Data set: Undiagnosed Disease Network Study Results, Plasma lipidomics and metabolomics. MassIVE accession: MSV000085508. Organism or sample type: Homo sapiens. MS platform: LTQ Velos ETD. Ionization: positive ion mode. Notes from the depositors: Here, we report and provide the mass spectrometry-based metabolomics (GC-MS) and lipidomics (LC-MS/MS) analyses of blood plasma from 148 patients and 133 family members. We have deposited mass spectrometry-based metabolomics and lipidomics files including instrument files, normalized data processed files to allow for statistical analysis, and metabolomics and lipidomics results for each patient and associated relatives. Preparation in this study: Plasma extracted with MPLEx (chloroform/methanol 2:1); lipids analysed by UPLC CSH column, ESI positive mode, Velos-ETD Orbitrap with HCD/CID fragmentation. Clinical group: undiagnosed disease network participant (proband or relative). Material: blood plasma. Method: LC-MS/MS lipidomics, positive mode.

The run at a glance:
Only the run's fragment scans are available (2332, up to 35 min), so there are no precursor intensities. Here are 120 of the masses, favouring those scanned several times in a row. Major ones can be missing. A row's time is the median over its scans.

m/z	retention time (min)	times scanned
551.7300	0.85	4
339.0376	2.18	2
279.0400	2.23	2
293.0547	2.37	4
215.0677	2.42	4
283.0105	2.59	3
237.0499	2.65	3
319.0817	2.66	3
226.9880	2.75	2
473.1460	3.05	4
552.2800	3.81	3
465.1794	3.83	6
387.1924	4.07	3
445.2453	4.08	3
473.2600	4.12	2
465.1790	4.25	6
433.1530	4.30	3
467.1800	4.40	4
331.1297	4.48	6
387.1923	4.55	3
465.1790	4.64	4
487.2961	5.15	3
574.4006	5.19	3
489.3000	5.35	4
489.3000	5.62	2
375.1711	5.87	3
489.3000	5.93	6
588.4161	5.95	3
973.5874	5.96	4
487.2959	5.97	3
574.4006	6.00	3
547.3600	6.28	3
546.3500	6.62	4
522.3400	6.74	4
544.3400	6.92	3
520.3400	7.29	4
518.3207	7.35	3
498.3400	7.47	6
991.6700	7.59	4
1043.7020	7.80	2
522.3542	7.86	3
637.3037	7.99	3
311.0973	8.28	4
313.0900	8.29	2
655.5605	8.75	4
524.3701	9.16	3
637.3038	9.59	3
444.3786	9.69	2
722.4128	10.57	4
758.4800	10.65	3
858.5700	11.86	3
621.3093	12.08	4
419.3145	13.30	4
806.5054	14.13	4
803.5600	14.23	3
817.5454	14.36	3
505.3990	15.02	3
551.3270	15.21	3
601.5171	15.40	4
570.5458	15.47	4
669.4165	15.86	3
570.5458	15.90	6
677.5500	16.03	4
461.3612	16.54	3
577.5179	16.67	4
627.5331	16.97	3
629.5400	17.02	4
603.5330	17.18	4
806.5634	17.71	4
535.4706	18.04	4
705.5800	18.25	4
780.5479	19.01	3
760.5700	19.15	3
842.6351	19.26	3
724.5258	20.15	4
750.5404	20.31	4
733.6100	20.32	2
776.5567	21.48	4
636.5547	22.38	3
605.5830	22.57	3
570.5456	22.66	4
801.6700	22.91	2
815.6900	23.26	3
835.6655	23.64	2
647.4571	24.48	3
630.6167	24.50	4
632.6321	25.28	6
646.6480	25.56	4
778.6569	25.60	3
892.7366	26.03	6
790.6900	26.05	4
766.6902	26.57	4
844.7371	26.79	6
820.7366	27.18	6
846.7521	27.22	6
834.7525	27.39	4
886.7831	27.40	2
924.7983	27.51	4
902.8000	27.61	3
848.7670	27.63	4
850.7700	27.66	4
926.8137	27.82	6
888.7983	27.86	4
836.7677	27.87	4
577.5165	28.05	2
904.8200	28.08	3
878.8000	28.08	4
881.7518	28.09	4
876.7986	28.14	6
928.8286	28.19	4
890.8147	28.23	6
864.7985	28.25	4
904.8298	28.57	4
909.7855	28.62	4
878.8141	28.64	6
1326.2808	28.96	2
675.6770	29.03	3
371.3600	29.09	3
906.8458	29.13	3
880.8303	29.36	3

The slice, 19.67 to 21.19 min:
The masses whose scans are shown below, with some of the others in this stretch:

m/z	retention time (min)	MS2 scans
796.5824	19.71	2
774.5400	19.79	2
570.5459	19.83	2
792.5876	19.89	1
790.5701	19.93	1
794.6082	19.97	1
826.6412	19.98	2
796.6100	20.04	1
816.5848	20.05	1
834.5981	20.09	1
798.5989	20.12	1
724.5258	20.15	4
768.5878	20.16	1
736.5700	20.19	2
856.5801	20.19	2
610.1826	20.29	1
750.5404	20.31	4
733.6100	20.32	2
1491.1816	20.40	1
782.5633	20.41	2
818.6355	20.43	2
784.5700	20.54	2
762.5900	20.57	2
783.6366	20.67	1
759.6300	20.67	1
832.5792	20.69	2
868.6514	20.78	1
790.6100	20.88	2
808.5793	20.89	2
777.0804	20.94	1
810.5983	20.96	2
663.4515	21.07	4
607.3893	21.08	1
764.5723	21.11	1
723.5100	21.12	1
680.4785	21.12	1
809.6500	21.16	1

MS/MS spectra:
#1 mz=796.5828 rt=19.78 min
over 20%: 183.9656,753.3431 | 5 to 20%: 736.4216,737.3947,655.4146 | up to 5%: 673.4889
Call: Tentative composition C45H83NO8P+. This scan alone may not settle the call.

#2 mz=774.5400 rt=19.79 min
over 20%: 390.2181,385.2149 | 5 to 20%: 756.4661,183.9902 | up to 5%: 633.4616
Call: A weak lead: PE 40:6, C45H78NO8P, [M+H-H2O]+. (p = 0.67).
Assigned peaks: 633.4616 C38H66O5P+; 390.2181 C22H33NO3P+

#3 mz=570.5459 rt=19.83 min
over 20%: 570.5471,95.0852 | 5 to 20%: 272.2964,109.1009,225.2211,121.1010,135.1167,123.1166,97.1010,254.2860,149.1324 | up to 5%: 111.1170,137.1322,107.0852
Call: Tentative composition C35H72NO4+. This scan alone may not settle the call. (p = 0.55).
Assigned peaks: 570.5471 C35H72NO4+ precursor; 225.2211 C15H29O+; 149.1324 C11H17+; 137.1322 C10H17+; 135.1167 C10H15+; 123.1166 C9H15+; 121.1010 C9H13+; 111.1170 C8H15+; 109.1009 C8H13+; 107.0852 C8H11+; 97.1010 C7H13+; 95.0852 C7H11+

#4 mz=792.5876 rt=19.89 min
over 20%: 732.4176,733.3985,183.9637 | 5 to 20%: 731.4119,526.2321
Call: Tentative composition C46H83NO7P+. Some main peaks are unassigned, so the spectrum may be mixed.

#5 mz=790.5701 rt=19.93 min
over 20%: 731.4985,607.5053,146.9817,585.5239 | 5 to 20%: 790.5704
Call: Likely formula C44H82NO7P ([M+Na]+, ion C44H82NNaO7P+). (p = 0.75). Class: Glycerophospholipids.
Assigned peaks: 790.5704 C44H82NNaO7P+ precursor; 731.4985 C41H73NaO7P+; 585.5239 C39H69O3+; 146.9817 C2H5NaO4P+

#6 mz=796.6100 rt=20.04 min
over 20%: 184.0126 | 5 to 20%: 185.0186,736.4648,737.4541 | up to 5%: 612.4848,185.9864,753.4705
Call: A weak lead: PC 38:3, C46H86NO8P, [M+H-H2O]+. The selected precursor is its M+2 isotope peak. (p = 0.60)

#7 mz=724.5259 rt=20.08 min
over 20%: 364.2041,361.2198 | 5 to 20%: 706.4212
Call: Ion formula C41H75NO7P+; adduct and structure open. This scan alone may not settle the call. (p = 0.91)

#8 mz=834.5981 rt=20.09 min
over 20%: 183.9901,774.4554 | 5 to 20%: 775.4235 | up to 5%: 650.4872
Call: Tentative composition C48H85NO8P+. This scan alone may not settle the call. Some main peaks are unassigned, so the spectrum may be mixed.

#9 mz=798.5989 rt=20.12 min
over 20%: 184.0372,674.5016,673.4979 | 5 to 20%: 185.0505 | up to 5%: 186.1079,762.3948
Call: Tentative composition C45H85NO8P+. This scan alone may not settle the call. (p = 0.70).
Assigned peaks: 184.0372 C4H11NO5P+

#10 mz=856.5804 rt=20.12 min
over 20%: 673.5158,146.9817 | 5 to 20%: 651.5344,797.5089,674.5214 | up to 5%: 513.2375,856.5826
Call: A weak lead: PC 40:6, C48H84NO8P, [M+Na]+. (p = 0.61).
Assigned peaks: 856.5826 C48H84NNaO8P+ precursor; 797.5089 C45H75NaO8P+; 651.5344 C43H71O4+; 513.2375 C27H39NaO6P+; 146.9817 C2H5NaO4P+

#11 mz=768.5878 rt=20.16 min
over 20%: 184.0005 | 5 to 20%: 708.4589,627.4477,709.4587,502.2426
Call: A weak lead: PC 36:2, C44H84NO8P, [M+H-H2O]+. (p = 0.59).
Assigned peaks: 184.0005 C3H7NO6P+

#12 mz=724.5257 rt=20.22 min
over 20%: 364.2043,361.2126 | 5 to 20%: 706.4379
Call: Tentative composition C41H75NO7P+.

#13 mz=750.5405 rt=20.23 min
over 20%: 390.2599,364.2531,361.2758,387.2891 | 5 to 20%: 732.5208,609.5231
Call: Tentative composition C43H77NO7P+.

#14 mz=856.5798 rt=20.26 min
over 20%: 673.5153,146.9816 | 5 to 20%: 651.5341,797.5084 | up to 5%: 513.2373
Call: A weak lead: PC 40:6, C48H84NO8P, [M+Na]+. (p = 0.61).
Assigned peaks: 797.5084 C45H75NaO8P+; 513.2373 C27H39NaO6P+; 146.9816 C2H5NaO4P+

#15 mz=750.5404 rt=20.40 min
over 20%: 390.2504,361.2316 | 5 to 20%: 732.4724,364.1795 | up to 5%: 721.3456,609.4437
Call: Tentative composition C43H77NO7P+. This scan alone may not settle the call.

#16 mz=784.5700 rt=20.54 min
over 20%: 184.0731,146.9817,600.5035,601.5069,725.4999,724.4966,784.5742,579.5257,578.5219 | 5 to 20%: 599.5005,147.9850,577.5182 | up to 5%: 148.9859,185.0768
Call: Tentative composition C42H82NNaO8P+. The selected precursor is its M+2 isotope peak. (p = 0.72)

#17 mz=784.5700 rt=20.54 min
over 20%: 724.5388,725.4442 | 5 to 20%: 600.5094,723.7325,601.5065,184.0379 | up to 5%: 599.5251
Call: Likely the lipid PC 34:1 (C42H82NO8P, [M+Na]+). The selected precursor is its M+2 isotope peak. (p = 0.75)

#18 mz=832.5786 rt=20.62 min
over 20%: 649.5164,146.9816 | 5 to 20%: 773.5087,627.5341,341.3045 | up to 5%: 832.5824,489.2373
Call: A weak lead: PC 38:4, C46H84NO8P, [M+Na]+. (p = 0.50).
Assigned peaks: 832.5824 C46H84NNaO8P+ precursor; 773.5087 C43H75NaO8P+; 489.2373 C25H39NaO6P+; 341.3045 C21H41O3+; 146.9816 C2H5NaO4P+

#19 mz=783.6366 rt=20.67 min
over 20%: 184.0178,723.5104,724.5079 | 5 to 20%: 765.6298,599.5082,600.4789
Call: Likely the lipid SM 40:3;O2 (C45H87N2O6P, [M+H]+). This scan alone may not settle the call. (p = 0.80)

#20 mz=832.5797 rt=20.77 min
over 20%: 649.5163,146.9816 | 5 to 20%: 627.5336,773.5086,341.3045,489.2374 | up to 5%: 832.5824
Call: A weak lead: PC 38:4, C46H84NO8P, [M+Na]+. (p = 0.50).
Assigned peaks: 832.5824 C46H84NNaO8P+ precursor; 773.5086 C43H75NaO8P+; 489.2374 C25H39NaO6P+; 341.3045 C21H41O3+; 146.9816 C2H5NaO4P+

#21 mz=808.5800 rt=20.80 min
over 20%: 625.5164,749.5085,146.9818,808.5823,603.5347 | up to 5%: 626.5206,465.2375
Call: Ion formula C44H84NNaO8P+; adduct and structure open. (p = 0.95). Class: Glycerophospholipids.
Assigned peaks: 808.5823 C44H84NNaO8P+ precursor; 749.5085 C41H75NaO8P+; 603.5347 C39H71O4+; 146.9818 C2H5NaO4P+

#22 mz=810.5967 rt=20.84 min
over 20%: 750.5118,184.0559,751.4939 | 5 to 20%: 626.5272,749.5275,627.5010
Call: Tentative composition C46H85NO8P+. Some main peaks are unassigned, so the spectrum may be mixed.

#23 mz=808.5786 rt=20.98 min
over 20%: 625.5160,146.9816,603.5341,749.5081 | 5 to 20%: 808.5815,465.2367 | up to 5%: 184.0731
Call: Tentative composition C44H84NNaO8P+. (p = 0.64). Class: Glycerophospholipids.
Assigned peaks: 808.5815 C44H84NNaO8P+ precursor; 749.5081 C41H75NaO8P+; 465.2367 C23H39NaO6P+; 146.9816 C2H5NaO4P+

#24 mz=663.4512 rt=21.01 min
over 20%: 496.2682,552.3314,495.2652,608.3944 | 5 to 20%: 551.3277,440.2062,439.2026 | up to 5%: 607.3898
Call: [M+H]+ of C42H63O4P, probably Tris(2,4-di-tert-butylphenyl)phosphate, CC(C)(C)c1ccc(OP(=O)(Oc2ccc(C(C)(C)C)cc2C(C)(C)C)Oc2ccc(C(C)(C)C)cc2C(C)(C)C)c(C(C)(C)C)c1.

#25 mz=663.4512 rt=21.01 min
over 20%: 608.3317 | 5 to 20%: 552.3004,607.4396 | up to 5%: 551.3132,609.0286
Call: Ion formula C42H64O4P+; adduct and structure open. This scan alone may not settle the call. Some main peaks are unassigned, so the spectrum may be mixed.

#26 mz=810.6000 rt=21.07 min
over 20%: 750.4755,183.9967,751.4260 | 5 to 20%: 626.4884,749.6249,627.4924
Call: Ion formula C46H85NO8P+; adduct and structure open. This scan alone may not settle the call. Some main peaks are unassigned, so the spectrum may be mixed.

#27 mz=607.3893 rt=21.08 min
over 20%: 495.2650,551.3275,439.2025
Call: Likely formula C38H55O4P ([M+H]+, ion C38H56O4P+). (p = 0.88). Class: Organic phosphoric acids and derivatives.
Candidates for C38H55O4P [M+H]+, with the chance of each: CC(C)(C)c1ccc(OP(=O)(Oc2ccc(C(C)(C)C)cc2C(C)(C)C)Oc2ccc(C(C)(C)C)cc2C(C)(C)C)cc1 (in silico) 16%; (2-tert-butylphenyl) bis(2,4-ditert-butylphenyl) phosphate, CC(C)(C)c1ccc(OP(=O)(Oc2ccccc2C(C)(C)C)Oc2ccc(C(C)(C)C)cc2C(C)(C)C)c(C(C)(C)C)c1 4%; something else 80%
Assigned peaks: 551.3275 C34H48O4P+; 495.2650 C30H40O4P+; 439.2025 C26H32O4P+

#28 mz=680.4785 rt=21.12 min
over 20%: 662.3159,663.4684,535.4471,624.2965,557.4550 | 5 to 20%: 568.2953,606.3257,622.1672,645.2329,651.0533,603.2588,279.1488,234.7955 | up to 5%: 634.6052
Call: Tentative composition C42H67NO4P+. Another ion of the same compound would help confirm this. Some main peaks are unassigned, so the spectrum may be mixed.

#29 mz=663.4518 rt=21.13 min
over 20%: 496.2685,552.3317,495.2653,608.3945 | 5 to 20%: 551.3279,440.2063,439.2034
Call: [M+H]+ of C42H63O4P, probably Tris(2,4-di-tert-butylphenyl)phosphate, CC(C)(C)c1ccc(OP(=O)(Oc2ccc(C(C)(C)C)cc2C(C)(C)C)Oc2ccc(C(C)(C)C)cc2C(C)(C)C)c(C(C)(C)C)c1.

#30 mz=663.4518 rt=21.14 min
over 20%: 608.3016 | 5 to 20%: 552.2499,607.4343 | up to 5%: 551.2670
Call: Ion formula C42H64O4P+; adduct and structure open. This scan alone may not settle the call. Some main peaks are unassigned, so the spectrum may be mixed.

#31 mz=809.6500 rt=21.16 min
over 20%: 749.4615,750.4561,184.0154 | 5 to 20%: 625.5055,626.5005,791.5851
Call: Tentative composition C47H90N2O6P+. This scan alone may not settle the call. Some main peaks are unassigned, so the spectrum may be mixed.

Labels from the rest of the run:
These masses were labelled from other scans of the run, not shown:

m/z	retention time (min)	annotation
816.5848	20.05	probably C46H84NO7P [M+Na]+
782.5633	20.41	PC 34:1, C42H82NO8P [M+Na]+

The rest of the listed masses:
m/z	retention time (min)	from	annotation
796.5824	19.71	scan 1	tentatively C45H83NO8P+
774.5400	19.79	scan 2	tentatively PE 40:6, C45H78NO8P [M+H-H2O]+
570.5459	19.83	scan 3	tentatively C35H72NO4+
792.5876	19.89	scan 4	tentatively C46H83NO7P+ (the spectrum may be mixed)
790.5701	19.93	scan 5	probably C44H82NO7P [M+Na]+
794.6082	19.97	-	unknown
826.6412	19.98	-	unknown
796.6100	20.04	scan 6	perhaps an isotope peak of C46H85NO7P+
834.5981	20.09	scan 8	tentatively C48H85NO8P+ (the spectrum may be mixed)
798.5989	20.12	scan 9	tentatively C45H85NO8P+
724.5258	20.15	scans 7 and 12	probably C41H75NO7P+
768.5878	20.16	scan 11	tentatively PC 36:2, C44H84NO8P [M+H-H2O]+
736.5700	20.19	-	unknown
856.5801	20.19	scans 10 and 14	tentatively PC 40:6, C48H84NO8P [M+Na]+
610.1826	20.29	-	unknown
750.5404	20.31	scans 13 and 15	tentatively C43H77NO7P+
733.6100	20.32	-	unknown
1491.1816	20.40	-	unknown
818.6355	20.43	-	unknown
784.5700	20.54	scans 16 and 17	perhaps an isotope peak of C42H82NNaO8P+
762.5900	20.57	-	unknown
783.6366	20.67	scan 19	likely SM 40:3;O2, C45H87N2O6P [M+H]+
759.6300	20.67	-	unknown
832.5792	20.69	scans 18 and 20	tentatively PC 38:4, C46H84NO8P [M+Na]+
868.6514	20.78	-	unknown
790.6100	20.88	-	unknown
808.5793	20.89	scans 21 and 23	C44H84NNaO8P+
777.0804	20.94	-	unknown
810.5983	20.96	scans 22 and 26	tentatively C46H85NO8P+ (the spectrum may be mixed)
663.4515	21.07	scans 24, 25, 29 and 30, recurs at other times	likely Tris(2,4-di-tert-butylphenyl)phosphate, C42H63O4P [M+H]+, usually a lab contaminant (perhaps background, or a peak's tail)
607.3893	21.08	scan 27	probably C38H55O4P [M+H]+
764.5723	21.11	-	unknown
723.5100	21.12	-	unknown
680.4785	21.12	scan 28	tentatively C42H67NO4P+ (the spectrum may be mixed)
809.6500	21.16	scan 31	tentatively C47H90N2O6P+ (the spectrum may be mixed)